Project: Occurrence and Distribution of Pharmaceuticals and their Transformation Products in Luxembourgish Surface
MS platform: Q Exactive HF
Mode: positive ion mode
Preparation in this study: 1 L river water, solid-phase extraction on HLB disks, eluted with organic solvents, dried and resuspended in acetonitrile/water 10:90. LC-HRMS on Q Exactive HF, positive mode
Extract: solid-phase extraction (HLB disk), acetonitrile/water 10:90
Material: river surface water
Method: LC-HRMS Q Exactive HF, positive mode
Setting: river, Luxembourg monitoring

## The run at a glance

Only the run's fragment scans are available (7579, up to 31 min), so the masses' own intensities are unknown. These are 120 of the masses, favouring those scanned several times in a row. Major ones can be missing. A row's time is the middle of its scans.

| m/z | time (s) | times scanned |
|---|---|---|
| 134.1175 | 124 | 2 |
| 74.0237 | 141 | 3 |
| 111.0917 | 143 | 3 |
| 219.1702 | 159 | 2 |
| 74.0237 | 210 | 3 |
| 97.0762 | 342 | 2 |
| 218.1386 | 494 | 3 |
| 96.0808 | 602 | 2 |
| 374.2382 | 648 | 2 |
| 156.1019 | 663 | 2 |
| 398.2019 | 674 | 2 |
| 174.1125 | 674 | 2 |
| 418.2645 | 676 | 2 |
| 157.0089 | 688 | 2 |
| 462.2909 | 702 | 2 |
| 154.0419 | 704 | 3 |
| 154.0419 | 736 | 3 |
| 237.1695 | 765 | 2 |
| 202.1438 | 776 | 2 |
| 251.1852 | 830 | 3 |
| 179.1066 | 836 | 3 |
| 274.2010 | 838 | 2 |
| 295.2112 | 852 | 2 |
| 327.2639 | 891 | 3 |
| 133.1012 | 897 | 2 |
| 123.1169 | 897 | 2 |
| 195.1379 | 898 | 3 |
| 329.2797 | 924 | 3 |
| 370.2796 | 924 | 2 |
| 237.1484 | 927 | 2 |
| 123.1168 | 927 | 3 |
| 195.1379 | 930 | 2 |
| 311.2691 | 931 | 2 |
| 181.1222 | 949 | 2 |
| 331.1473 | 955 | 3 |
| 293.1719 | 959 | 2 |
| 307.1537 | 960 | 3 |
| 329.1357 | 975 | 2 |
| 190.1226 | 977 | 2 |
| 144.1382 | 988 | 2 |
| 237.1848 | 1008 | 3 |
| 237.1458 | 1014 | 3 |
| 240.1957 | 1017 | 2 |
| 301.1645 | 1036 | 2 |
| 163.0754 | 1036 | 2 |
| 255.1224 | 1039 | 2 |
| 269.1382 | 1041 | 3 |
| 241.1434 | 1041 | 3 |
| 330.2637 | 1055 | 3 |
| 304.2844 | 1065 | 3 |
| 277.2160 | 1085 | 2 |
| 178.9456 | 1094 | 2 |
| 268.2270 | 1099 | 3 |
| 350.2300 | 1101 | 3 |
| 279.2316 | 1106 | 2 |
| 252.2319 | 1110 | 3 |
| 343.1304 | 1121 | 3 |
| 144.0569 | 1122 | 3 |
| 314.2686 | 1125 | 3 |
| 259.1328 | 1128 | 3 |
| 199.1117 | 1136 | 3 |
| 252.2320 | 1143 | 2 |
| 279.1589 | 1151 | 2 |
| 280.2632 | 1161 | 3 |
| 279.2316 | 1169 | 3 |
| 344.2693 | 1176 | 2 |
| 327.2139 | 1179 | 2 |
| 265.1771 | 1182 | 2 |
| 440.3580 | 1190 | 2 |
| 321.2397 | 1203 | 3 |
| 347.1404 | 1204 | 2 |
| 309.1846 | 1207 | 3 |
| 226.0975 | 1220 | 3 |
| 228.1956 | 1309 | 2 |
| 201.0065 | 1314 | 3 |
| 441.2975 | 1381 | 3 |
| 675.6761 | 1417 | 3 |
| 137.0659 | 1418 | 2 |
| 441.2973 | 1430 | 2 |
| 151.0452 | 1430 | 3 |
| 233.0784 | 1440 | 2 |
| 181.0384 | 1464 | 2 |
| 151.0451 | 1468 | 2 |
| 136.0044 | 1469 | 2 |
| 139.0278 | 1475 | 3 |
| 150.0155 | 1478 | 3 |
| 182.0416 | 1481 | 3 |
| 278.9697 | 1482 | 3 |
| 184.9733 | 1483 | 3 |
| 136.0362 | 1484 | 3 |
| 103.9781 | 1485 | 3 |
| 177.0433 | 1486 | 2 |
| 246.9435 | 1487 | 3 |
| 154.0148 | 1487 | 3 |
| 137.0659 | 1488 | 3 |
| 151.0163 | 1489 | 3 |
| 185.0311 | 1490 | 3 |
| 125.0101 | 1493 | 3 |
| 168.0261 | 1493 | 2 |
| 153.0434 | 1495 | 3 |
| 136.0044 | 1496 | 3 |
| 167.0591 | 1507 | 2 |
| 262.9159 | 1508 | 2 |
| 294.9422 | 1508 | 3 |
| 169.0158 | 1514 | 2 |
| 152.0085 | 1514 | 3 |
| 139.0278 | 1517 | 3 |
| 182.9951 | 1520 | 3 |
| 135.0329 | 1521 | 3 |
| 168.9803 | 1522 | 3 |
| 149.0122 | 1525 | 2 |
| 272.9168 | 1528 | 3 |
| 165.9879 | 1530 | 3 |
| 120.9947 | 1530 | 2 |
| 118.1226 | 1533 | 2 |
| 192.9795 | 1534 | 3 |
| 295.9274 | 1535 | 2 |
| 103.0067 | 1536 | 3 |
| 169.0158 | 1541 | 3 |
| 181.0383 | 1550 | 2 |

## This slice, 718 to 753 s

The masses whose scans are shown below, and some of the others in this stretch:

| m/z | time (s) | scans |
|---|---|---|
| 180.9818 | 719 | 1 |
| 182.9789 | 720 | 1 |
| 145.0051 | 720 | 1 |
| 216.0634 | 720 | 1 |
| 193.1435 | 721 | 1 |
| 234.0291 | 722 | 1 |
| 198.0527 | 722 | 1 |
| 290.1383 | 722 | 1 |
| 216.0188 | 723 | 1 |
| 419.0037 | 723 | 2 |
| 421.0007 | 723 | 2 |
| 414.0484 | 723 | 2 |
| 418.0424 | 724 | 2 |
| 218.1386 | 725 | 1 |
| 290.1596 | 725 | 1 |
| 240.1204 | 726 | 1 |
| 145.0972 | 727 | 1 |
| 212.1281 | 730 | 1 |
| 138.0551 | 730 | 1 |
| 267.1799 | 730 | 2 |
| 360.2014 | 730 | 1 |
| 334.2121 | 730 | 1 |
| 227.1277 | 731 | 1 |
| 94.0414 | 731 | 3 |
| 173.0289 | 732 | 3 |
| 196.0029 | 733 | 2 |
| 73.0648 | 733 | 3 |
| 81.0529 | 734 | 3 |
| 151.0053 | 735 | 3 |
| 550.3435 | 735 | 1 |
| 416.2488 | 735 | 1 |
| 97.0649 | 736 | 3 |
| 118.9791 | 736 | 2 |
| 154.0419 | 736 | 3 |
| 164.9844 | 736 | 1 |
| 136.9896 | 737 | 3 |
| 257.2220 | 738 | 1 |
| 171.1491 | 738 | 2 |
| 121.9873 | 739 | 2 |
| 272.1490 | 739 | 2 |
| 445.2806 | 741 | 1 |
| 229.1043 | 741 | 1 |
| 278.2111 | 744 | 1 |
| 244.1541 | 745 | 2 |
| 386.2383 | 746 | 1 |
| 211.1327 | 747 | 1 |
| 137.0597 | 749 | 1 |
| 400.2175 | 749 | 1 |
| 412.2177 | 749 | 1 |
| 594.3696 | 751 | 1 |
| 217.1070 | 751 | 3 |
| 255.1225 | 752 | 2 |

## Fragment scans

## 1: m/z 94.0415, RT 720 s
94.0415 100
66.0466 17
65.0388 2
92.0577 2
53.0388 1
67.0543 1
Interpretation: Neutral losses: CO to 66.0466. Fragments with one fitting formula: 65.0388 C5H5+, 53.0388 C4H5+.

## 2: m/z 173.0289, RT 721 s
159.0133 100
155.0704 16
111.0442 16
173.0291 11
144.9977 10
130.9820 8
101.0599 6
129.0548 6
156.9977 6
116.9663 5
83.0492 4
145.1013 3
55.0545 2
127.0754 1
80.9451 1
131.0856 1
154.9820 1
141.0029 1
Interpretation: Unknown.

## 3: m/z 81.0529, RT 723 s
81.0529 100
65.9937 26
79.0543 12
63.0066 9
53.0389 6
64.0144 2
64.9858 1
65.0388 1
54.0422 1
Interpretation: Best ion formula, uncertain: C5H6N+. What was isolated is the M+1 isotope of that ion.

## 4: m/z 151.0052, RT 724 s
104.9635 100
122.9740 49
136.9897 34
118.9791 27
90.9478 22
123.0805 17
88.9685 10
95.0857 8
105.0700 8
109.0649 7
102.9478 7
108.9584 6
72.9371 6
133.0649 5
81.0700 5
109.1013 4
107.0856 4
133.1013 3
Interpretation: Reads as inorganic or metal-containing ion. Estimated probability 0.80.

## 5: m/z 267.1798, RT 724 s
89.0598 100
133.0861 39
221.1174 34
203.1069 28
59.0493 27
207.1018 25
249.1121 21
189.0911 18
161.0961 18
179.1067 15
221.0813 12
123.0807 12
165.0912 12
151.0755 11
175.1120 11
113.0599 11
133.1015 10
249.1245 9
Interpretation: Ion C12H27O6+, likely [M+H]+ of C12H26O6; structure open. A better scan would help confirm this. Estimated probability 0.84.
Peaks: 179.1067 C11H15O2+; 165.0912 C10H13O2+; 151.0755 C9H11O2+; 133.1015 C10H13+; 133.0861 C6H13O3+; 123.0807 C8H11O+; 113.0599 C6H9O2+; 89.0598 C4H9O2+; 59.0493 C3H7O+
Ranked candidates for C12H26O6 [M+H]+: CC(O)COCCOCCOCCOCC(C)O: 0.07; CC(CO)OCCOCCOCCOC(C)CO: 0.04; OCCCOCCOCCOCCOCCCO: 0.04; CC(CO)OCC(C)OCCOCCOCCO (in silico): 0.03; CC(O)COC(C)COCCOCCOCCO (in silico): 0.03; other: 0.79

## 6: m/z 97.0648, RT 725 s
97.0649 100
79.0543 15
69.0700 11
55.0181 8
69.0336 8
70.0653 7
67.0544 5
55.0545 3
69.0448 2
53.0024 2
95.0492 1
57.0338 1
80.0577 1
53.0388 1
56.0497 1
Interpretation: Neutral losses: H2O to 79.0543, CO to 69.0700, C2H4 to 69.0336, C3H6 to 55.0181. Fragments with one fitting formula: 95.0492 C6H7O+, 79.0543 C6H7+, 69.0700 C5H9+, 69.0448 C3H5N2+, 69.0336 C4H5O+, 67.0544 C5H7+, 55.0545 C4H7+, 55.0181 C3H3O+.

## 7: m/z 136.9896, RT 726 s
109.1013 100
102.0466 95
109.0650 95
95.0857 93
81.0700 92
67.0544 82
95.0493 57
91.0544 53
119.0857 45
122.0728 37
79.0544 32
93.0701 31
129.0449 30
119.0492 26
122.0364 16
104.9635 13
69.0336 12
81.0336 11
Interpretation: Neutral losses: CH4O to 104.9635.

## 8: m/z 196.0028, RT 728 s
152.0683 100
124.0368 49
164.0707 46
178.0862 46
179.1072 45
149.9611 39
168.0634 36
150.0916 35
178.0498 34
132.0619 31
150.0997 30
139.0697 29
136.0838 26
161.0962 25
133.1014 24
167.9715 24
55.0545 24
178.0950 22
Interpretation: Reads as iron adduct ion (FeC4H12O5+). A better scan would help confirm this. Estimated probability 0.95.

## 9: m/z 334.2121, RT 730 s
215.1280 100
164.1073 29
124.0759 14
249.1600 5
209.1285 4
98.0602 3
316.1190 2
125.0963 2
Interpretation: The ion is C18H28N3O3+. A better scan would help confirm this.

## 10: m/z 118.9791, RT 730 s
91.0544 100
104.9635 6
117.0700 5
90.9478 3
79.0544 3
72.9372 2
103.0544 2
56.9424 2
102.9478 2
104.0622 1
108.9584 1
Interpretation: Unknown.

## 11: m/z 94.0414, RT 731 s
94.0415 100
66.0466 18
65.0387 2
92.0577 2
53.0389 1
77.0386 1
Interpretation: Neutral losses: CO to 66.0466. Fragments with one fitting formula: 65.0387 C5H5+, 53.0389 C4H5+.

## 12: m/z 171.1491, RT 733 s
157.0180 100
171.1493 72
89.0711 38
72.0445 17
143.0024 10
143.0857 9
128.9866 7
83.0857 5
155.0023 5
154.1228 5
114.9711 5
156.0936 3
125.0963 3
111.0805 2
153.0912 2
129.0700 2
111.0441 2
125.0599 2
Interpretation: Best ion formula, uncertain: C9H19N2O+.

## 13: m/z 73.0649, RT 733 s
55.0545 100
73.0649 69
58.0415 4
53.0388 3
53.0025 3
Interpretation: Ion C4H9O+, likely [M+H]+ of C4H8O; structure open. Estimated probability 0.95.
Peaks: 73.0649 C4H9O+ precursor; 55.0545 C4H7+ (H2O lost)
Ranked candidates for C4H8O [M+H]+: Butanone, CCC(C)=O: 0.47; 2-methylpropanal, CC(C)C=O: 0.11; other: 0.42

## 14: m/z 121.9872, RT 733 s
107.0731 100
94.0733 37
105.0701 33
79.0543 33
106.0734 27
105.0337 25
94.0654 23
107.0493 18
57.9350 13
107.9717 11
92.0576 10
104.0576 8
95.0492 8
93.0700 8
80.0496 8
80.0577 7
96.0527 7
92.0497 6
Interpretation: No annotation.

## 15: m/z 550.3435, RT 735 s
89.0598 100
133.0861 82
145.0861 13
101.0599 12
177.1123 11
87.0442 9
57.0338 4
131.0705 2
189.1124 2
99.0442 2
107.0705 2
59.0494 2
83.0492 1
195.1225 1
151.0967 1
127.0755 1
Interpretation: [M+NH4]+ of C23H48O13; a weak lead is OCCOCCOCCOCC(COCCOCCO)(COCCOCCO)COCCOCCO or something close to it. Estimated probability 0.52.
Peaks: 177.1123 C8H17O4+; 145.0861 C7H13O3+; 133.0861 C6H13O3+; 101.0599 C5H9O2+; 89.0598 C4H9O2+; 87.0442 C4H7O2+; 57.0338 C3H5O+

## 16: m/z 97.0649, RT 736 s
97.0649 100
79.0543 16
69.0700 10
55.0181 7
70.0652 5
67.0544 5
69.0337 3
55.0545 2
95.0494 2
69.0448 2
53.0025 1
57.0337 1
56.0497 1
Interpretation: Neutral losses: H2O to 79.0543, CO to 69.0700, CH2O to 67.0544, C3H6 to 55.0181. Fragments with one fitting formula: 95.0494 C6H7O+, 79.0543 C6H7+, 69.0700 C5H9+, 69.0448 C3H5N2+, 69.0337 C4H5O+, 67.0544 C5H7+, 57.0337 C3H5O+, 55.0545 C4H7+, 55.0181 C3H3O+.

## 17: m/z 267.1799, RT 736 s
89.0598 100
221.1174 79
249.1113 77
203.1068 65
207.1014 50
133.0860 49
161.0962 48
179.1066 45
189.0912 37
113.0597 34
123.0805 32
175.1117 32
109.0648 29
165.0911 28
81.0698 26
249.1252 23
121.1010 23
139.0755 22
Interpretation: The ion is C12H27O6+. A better scan would help confirm this.

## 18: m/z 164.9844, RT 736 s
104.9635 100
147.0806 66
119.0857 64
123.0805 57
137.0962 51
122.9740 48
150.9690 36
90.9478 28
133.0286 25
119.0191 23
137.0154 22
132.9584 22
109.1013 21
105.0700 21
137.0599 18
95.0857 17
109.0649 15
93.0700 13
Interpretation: Reads as iron adduct ion (FeC3H9O4+). A better scan would help confirm this. Estimated probability 0.95.

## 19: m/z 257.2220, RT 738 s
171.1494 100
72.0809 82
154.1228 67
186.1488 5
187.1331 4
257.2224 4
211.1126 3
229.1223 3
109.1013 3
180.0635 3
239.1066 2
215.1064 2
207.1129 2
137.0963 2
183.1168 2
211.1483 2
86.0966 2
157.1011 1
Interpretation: Fragments with one fitting formula: 154.1228 C9H16NO+, 72.0809 C4H10N+. Candidate ion formulas, none certain: C14H29N2O2+, score 0.46.

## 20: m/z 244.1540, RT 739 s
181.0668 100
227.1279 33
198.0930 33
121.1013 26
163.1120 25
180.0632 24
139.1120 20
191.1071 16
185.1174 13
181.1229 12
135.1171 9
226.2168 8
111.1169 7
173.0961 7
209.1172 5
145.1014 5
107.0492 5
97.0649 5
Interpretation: The ion is C12H22NO4+. A better scan would help confirm this.

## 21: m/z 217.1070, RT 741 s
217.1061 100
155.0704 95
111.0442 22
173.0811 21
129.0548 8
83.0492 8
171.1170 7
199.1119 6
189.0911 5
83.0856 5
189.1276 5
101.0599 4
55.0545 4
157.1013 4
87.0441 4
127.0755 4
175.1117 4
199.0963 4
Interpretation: [M+H]+ of C10H16O5; a weak lead is Lactone G (AA-DEG), O=C1CCCCC(=O)OCCOCCO1 or something close to it. Estimated probability 0.59.
Peaks: 217.1061 C10H17O5+ precursor; 199.0963 C10H15O4+ (H2O lost); 173.0811 C8H13O4+ (C2H4O lost); 155.0704 C8H11O3+ (C2H6O2 lost); 129.0548 C6H9O3+ (C4H8O2 lost); 127.0755 C7H11O2+ (C3H6O3 lost); 111.0442 C6H7O2+; 101.0599 C5H9O2+; 87.0441 C4H7O2+; 83.0856 C6H11+; 83.0492 C5H7O+; 55.0545 C4H7+
Ranked candidates for C10H16O5 [M+H]+: Lactone G (AA-DEG), O=C1CCCCC(=O)OCCOCCO1: 0.45; other: 0.55

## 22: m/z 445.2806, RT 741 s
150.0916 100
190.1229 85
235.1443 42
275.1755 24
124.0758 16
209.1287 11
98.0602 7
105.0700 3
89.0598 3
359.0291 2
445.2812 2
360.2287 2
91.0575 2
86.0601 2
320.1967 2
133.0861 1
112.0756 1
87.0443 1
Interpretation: Fragments with one fitting formula: 150.0916 C9H12NO+, 124.0758 C7H10NO+, 98.0602 C5H8NO+. Candidate ion formulas, none certain: C24H37N4O4+, score 0.28.

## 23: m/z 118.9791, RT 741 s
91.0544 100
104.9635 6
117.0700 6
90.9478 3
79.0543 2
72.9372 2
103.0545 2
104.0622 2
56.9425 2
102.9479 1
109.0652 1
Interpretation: Unknown.

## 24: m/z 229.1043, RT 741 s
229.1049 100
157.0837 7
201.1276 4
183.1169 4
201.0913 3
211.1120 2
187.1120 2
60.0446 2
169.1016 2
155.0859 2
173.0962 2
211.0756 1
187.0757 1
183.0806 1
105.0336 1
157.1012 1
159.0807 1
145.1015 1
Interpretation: Ion C9H18NaO5+, likely [M+Na]+ of C9H18O5; structure open.

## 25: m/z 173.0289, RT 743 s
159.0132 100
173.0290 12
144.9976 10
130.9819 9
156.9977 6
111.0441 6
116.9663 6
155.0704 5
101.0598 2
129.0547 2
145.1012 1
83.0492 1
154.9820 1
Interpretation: Not annotated.

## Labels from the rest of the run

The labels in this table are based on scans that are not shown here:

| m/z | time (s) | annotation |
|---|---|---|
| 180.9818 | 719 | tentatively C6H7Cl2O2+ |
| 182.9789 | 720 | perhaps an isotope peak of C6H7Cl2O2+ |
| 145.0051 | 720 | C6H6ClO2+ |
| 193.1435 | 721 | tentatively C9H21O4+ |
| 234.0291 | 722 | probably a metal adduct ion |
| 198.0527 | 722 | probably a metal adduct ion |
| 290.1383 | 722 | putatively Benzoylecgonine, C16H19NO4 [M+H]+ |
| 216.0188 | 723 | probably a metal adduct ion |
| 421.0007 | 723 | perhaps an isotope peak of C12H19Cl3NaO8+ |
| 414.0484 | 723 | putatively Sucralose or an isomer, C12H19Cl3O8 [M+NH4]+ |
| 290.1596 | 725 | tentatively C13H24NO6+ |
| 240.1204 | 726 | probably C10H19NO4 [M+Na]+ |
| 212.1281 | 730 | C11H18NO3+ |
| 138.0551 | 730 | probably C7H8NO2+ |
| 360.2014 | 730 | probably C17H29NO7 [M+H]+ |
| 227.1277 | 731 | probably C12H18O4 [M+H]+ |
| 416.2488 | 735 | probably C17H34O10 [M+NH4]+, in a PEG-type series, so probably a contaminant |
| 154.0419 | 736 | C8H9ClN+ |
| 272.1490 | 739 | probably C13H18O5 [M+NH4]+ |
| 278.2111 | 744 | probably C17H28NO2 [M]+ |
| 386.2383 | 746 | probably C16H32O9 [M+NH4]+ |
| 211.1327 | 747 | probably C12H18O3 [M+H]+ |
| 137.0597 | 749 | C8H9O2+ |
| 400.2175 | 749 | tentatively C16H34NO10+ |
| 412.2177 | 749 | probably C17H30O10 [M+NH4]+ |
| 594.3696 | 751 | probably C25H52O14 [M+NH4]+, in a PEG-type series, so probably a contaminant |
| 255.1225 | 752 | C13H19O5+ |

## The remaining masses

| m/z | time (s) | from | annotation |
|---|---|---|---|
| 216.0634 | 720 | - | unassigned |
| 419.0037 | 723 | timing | probably [M+Na]+ of the molecule that gives 414.0484 (putatively Sucralose or an isomer) |
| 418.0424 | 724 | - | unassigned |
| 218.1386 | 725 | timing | probably [M+H]+ of the molecule that gives 240.1204 (C10H19NO4) |
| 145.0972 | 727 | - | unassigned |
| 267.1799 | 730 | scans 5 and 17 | probably C12H26O6 [M+H]+ |
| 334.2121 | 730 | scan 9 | probably C18H28N3O3+ |
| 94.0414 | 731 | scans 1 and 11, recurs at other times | unassigned (perhaps background, or a peak's tail) |
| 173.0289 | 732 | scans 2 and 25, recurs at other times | unassigned (perhaps background, or a peak's tail) |
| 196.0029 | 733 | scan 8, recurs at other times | probably an iron adduct ion (perhaps background, or a peak's tail) |
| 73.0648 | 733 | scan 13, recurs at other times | probably C4H8O [M+H]+ (perhaps background, or a peak's tail) |
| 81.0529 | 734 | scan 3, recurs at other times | perhaps an isotope peak of C5H6N+ (perhaps background, or a peak's tail) |
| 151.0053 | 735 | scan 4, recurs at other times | probably an inorganic or metal-containing ion (perhaps background, or a peak's tail) |
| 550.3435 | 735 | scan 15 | tentatively OCCOCCOCCOCC(COCCOCCO)(COCCOCCO)COCCOCCO or an isomer, C23H48O13 [M+NH4]+, usually a lab contaminant |
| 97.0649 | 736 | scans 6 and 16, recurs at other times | unassigned (perhaps background, or a peak's tail) |
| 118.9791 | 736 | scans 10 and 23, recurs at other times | unassigned (perhaps background, or a peak's tail) |
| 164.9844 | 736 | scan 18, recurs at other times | probably an iron adduct ion (perhaps background, or a peak's tail) |
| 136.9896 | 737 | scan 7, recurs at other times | unassigned (perhaps background, or a peak's tail) |
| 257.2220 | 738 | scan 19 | unassigned |
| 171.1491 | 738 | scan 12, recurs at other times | tentatively C9H19N2O+ (perhaps background, or a peak's tail) |
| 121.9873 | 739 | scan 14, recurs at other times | unassigned (perhaps background, or a peak's tail) |
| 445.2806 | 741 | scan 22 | unassigned |
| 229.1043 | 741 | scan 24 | probably C9H18O5 [M+Na]+ |
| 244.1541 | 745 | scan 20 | probably C12H22NO4+ |
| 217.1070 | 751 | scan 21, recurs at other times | tentatively Lactone G (AA-DEG) or an isomer, C10H16O5 [M+H]+, usually a lab contaminant (perhaps background, or a peak's tail) |

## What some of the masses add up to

- At 723 s, 2 masses probably come from one molecule, putatively Sucralose or an isomer (C12H19Cl3O8): 414.0484 [M+NH4]+ and 419.0037 [M+Na]+.
- At 726 s, 2 masses probably come from one molecule, C10H19NO4: 240.1204 [M+Na]+ and 218.1386 [M+H]+.